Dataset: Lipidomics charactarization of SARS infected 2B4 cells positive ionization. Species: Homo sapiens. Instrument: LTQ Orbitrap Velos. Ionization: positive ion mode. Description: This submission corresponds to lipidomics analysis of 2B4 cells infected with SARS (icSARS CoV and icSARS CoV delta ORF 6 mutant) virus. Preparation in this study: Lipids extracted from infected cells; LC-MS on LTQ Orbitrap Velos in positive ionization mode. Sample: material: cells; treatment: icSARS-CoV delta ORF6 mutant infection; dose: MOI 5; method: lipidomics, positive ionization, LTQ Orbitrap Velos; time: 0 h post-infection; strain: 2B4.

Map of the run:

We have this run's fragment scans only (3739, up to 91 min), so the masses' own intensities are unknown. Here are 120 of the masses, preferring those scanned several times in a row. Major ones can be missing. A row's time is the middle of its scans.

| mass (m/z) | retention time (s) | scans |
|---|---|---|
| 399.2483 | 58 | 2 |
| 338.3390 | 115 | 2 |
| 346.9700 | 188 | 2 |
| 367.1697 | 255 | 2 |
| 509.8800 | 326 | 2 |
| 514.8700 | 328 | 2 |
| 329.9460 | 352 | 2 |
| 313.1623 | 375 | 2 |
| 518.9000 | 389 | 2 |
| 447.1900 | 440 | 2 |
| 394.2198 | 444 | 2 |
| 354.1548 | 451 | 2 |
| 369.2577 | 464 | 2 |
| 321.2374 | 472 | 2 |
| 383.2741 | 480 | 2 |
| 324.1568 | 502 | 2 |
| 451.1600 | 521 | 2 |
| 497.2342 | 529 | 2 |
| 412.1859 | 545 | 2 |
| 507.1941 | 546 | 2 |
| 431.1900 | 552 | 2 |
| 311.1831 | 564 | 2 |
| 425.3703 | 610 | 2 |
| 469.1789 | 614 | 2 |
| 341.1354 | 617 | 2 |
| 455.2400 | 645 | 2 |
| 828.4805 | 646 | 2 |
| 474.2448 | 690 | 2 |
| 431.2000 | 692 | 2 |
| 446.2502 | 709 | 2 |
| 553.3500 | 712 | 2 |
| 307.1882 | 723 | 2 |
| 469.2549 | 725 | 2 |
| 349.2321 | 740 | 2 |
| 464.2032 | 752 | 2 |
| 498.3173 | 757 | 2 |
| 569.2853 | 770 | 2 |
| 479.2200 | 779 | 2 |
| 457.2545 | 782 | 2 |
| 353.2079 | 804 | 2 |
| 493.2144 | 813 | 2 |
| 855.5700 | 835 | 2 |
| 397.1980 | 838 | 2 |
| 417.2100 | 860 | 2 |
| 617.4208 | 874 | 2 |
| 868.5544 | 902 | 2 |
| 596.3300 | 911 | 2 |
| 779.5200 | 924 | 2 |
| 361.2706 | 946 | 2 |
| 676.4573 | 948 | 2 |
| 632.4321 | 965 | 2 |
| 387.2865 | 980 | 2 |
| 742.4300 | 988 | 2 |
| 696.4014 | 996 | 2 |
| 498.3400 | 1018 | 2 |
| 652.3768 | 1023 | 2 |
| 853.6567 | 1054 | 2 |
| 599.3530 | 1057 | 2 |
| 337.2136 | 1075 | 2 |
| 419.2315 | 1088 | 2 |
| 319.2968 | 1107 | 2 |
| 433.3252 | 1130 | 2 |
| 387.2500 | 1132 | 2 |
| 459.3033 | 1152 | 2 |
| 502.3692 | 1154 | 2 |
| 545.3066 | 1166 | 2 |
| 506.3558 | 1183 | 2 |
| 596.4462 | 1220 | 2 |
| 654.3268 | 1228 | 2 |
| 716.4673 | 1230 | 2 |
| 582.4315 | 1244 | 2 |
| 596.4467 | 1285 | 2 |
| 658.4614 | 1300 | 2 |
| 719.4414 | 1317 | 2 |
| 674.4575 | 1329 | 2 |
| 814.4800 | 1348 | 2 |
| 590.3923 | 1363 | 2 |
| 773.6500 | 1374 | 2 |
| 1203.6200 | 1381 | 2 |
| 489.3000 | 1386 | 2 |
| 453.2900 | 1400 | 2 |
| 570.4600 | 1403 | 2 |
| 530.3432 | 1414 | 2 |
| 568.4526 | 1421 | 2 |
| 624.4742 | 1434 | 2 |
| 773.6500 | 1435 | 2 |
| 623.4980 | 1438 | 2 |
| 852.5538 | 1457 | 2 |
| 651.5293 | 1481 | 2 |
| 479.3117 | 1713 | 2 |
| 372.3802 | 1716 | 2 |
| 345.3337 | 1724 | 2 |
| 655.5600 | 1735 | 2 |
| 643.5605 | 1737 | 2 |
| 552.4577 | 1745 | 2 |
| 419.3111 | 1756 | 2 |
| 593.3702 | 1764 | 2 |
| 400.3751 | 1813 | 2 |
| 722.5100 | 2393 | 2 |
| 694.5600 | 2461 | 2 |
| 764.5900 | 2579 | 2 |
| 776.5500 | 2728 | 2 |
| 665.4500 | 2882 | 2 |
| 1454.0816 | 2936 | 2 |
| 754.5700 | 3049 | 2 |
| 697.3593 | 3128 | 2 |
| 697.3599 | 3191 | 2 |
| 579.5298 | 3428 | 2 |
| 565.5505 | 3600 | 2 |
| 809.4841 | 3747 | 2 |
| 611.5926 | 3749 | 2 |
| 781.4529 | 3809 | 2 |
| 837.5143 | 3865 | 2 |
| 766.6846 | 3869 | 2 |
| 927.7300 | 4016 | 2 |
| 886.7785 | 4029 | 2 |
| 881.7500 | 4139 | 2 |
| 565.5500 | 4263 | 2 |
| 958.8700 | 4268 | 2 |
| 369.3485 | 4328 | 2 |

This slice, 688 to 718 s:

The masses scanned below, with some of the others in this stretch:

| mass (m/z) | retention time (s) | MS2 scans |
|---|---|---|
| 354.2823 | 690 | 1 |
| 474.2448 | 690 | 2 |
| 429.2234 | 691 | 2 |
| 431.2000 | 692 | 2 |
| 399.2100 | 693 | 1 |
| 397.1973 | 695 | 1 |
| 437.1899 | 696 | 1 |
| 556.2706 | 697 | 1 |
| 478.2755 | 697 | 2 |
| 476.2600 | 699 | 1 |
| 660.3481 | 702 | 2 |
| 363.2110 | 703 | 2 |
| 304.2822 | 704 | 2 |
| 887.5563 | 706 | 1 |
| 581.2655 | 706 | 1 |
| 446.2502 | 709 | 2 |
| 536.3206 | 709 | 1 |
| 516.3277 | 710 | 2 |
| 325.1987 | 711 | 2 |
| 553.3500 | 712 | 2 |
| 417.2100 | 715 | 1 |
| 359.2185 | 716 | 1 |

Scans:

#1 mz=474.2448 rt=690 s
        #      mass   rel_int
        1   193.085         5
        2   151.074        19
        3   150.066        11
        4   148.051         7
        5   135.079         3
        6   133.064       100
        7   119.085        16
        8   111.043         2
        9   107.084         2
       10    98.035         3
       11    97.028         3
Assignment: Tentative composition C26H36NO7+. This scan alone may not settle the call.
Peak assignments:
- 193.085: C11H13O3+
- 151.074: C9H11O2+
- 150.066: C9H10O2+•
- 133.064: C9H9O+
- 119.085: C9H11+

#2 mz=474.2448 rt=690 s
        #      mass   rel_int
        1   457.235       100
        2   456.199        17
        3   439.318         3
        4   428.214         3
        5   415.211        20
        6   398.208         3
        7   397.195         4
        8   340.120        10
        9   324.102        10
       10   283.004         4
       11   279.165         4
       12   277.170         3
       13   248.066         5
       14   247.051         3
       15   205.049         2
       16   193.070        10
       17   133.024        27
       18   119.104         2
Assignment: Tentative composition C26H36NO7+. This scan alone may not settle the call. Some main peaks are unassigned, so the spectrum may be mixed.

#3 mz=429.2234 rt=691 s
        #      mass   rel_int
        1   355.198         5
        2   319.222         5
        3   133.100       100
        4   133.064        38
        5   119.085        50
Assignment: Tentative composition C25H33O6+.
Peak assignments:
- 133.100: C10H13+
- 133.064: C9H9O+
- 119.085: C9H11+

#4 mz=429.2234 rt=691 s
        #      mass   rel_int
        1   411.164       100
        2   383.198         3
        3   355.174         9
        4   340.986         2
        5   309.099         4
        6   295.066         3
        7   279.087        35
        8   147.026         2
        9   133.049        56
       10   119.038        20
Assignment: Tentative composition C25H33O6+. This scan alone may not settle the call. Some main peaks are unassigned, so the spectrum may be mixed.

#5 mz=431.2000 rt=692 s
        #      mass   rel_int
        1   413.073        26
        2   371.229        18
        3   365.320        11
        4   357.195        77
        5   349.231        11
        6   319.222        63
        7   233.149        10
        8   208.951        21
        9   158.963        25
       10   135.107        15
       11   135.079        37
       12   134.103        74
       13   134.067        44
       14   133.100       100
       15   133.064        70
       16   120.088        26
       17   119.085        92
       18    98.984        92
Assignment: Tentative composition C22H32NaO7+. This scan alone may not settle the call.

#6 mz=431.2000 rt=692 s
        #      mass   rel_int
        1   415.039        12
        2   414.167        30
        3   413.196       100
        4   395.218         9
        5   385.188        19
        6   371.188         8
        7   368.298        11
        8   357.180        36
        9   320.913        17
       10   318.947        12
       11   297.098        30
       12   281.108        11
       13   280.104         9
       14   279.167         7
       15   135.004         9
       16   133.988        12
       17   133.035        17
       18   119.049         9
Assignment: Tentative composition C22H32NaO7+.

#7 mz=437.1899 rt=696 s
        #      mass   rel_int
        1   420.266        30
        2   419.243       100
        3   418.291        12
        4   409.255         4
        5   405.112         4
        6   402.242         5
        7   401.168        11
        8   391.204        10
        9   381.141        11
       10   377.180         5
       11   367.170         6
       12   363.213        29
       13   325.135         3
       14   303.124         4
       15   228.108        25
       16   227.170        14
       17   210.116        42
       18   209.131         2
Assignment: Tentative composition C24H30NaO6+. This scan alone may not settle the call. Some main peaks are unassigned, so the spectrum may be mixed.

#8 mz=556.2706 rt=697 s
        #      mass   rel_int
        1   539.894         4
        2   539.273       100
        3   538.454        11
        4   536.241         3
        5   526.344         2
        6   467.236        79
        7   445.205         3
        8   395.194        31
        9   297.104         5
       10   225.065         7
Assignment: Tentative composition C27H42NO11+. This scan alone may not settle the call.

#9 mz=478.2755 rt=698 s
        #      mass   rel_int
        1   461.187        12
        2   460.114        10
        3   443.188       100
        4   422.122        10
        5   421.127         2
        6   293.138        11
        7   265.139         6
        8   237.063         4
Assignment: Composition C26H40NO7+; not identified further. This scan alone may not settle the call. Some main peaks are unassigned, so the spectrum may be mixed.

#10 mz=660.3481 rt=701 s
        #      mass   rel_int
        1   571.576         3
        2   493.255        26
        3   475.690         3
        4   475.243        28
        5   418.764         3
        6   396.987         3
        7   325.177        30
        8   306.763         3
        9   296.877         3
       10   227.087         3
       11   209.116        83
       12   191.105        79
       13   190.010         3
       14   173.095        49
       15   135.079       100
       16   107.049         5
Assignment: [M+NH4]+ of C39H46O8, probably CC(C)(c1ccc(OCC(O)CO)cc1)c1ccc(OCC(O)COc2ccc(C(C)(C)c3ccc(OCC4CO4)cc3)cc2)cc1. Class: Benzene and substituted derivatives.
Ranked candidates for C39H46O8 [M+NH4]+:
- CC(C)(c1ccc(OCC(O)CO)cc1)c1ccc(OCC(O)COc2ccc(C(C)(C)c3ccc(OCC4CO4)cc3)cc2)cc1, p=0.77
- something else, p=0.23
Peak assignments:
- 493.255: C30H37O6+
- 475.243: C30H35O5+
- 325.177: C21H25O3+
- 209.116: C12H17O3+ (piece *C(C)(C)c1ccc(OCC(O)CO)cc1)
- 191.105: C12H15O2+ (piece *C(C)(C)c1ccc(OCC2CO2)cc1)
- 173.095: C12H13O+
- 135.079: C9H11O+
- 107.049: C7H7O+

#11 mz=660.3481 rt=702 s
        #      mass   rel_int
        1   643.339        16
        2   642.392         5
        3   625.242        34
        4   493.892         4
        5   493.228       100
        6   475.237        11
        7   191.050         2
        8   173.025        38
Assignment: Composition C39H50NO8+; not identified further. This scan alone may not settle the call. Some main peaks are unassigned, so the spectrum may be mixed.

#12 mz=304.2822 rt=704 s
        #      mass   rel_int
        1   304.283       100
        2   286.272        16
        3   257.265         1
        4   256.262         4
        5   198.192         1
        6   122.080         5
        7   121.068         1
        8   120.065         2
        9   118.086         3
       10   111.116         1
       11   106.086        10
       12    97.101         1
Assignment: [M+H]+ of C17H37NO3; a weak lead is N,N-bis(2-hydroxyethyl)tridecan-1-amine oxide, CCCCCCCCCCCCC[N+]([O-])(CCO)CCO or something close to it.
Peak assignments:
- 304.283: C17H38NO3+ precursor
- 286.272: C17H36NO2+ (H2O lost)
- 256.262: C16H34NO+ (CH4O2 lost)
- 122.080: C4H12NO3+
- 120.065: C4H10NO3+
- 118.086: C5H12NO2+
- 111.116: C8H15+
- 106.086: C4H12NO2+
- 97.101: C7H13+

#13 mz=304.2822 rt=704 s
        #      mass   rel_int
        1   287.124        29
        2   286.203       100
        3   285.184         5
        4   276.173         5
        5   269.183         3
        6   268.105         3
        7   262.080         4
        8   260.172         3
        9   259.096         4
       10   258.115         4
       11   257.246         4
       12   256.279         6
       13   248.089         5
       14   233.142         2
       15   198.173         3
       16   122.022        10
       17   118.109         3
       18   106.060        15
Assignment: Composition C17H38NO3+; not identified further. This scan alone may not settle the call. Some main peaks are unassigned, so the spectrum may be mixed.

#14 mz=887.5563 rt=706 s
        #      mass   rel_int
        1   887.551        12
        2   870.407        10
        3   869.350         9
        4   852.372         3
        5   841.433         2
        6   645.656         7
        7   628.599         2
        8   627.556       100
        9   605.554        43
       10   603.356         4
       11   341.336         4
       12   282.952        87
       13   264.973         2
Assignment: Tentative composition C47H84O13P+. This scan alone may not settle the call.

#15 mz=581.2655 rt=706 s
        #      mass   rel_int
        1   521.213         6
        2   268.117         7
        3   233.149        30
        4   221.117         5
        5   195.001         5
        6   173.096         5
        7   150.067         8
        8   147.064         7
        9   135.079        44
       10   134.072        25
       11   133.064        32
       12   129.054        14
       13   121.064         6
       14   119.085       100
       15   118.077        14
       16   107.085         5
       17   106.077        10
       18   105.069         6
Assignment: Low-mass fragments fit 135.079 C9H11O+, 129.054 C6H9O3+, 121.064 C8H9O+, 119.085 C9H11+, 107.085 C8H11+, 105.069 C8H9+.

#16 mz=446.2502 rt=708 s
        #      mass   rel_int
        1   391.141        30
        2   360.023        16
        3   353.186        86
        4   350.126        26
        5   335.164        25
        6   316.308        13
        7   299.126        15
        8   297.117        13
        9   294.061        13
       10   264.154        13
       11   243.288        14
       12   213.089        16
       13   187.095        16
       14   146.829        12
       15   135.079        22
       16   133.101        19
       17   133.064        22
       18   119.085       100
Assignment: Tentative composition C25H36NO6+. This scan alone may not settle the call.

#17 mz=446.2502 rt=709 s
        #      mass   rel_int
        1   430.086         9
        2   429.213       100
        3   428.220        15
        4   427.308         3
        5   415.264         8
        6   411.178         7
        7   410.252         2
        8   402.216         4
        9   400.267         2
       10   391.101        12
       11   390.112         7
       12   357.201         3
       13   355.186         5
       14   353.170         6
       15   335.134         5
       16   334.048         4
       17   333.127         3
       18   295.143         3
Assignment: Tentative composition C25H36NO6+. This scan alone may not settle the call.

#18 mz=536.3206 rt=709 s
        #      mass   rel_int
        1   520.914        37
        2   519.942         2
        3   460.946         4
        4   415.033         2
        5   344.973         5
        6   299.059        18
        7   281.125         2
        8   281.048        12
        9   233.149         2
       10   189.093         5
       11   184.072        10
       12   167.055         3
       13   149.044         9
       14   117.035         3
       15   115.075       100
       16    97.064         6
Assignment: Low-mass fragments fit 115.075 C6H11O2+, 97.064 C6H9O+.

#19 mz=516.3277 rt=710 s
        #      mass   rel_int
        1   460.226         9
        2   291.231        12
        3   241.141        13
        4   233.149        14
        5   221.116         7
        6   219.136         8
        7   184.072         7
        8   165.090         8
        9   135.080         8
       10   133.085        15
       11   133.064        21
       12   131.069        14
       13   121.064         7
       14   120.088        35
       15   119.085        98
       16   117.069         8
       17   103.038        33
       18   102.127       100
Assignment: Low-mass fragments fit 165.090 C10H13O2+, 135.080 C9H11O+, 133.085 C6H13O3+, 131.069 C6H11O3+, 121.064 C8H9O+, 119.085 C9H11+, 117.069 C9H9+, 103.038 C4H7O3+, 102.127 C6H16N+.

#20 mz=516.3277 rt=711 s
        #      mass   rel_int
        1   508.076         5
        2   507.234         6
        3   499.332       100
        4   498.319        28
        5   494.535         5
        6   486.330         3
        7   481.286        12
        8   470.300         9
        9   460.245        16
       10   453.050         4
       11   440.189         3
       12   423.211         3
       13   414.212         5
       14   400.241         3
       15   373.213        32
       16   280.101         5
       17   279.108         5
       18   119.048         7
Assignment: Tentative composition C30H46NO6+.

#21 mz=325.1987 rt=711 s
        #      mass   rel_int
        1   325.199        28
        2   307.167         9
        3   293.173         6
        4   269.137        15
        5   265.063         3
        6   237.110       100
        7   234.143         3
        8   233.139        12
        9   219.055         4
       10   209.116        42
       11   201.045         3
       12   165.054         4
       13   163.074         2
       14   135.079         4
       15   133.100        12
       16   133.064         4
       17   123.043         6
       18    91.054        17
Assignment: Tentative composition C18H29O5+. This scan alone may not settle the call.
Peak assignments:
- 325.199: C18H29O5+ precursor
- 293.173: C17H25O4+ (CH4O lost)
- 269.137: C14H21O5+ (C4H8 lost)
- 237.110: C13H17O4+ (C5H12O lost)
- 209.116: C12H17O3+
- 133.100: C10H13+
- 133.064: C9H9O+
- 123.043: C7H7O2+
- 91.054: C7H7+

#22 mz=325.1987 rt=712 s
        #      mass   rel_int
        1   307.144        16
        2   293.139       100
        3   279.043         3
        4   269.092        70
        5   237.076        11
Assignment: Tentative composition C18H29O5+. This scan alone may not settle the call. Some main peaks are unassigned, so the spectrum may be mixed.

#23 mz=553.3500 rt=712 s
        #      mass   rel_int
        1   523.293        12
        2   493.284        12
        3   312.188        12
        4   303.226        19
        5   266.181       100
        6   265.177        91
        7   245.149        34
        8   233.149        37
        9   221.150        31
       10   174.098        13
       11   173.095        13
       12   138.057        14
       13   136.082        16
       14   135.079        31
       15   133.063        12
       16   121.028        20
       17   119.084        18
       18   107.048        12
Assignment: Low-mass fragments fit 119.084 C9H11+, 107.048 C7H7O+.

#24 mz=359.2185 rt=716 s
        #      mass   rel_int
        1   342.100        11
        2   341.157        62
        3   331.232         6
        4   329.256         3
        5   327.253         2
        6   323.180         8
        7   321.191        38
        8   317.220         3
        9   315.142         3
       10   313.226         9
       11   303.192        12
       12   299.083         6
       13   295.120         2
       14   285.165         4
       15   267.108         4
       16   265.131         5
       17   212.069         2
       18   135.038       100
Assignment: Tentative composition C22H31O4+. Some main peaks are unassigned, so the spectrum may be mixed.

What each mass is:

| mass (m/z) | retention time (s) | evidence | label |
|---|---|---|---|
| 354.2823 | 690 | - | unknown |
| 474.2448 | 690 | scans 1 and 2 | tentatively C26H36NO7+ |
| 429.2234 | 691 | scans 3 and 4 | tentatively C25H33O6+ |
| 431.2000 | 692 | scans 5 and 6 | tentatively C22H32NaO7+ |
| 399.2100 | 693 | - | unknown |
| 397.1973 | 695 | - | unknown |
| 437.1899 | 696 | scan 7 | tentatively C24H30NaO6+ (the spectrum may be mixed) |
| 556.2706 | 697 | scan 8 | tentatively C27H42NO11+ |
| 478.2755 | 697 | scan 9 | probably C26H40NO7+ (the spectrum may be mixed) |
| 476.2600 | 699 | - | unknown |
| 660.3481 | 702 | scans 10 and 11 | likely CC(C)(c1ccc(OCC(O)CO)cc1)c1ccc(OCC(O)COc2ccc(C(C)(C)c3ccc(OCC4CO4)cc3)cc2)cc1, C39H46O8 [M+NH4]+, usually a lab contaminant |
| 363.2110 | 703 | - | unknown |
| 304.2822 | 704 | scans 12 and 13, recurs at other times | tentatively N,N-bis(2-hydroxyethyl)tridecan-1-amine oxide or an isomer, C17H37NO3 [M+H]+, usually a lab contaminant (perhaps background, or a peak's tail) |
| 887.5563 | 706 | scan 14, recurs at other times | tentatively C47H84O13P+ (perhaps background, or a peak's tail) |
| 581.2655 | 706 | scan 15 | unknown |
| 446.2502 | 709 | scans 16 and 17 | tentatively C25H36NO6+ |
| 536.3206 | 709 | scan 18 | unknown |
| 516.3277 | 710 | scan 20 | tentatively C30H46NO6+ |
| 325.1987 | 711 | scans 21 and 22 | tentatively C18H29O5+ |
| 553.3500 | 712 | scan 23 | unknown |
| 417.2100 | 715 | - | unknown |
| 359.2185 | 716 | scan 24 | tentatively C22H31O4+ (the spectrum may be mixed) |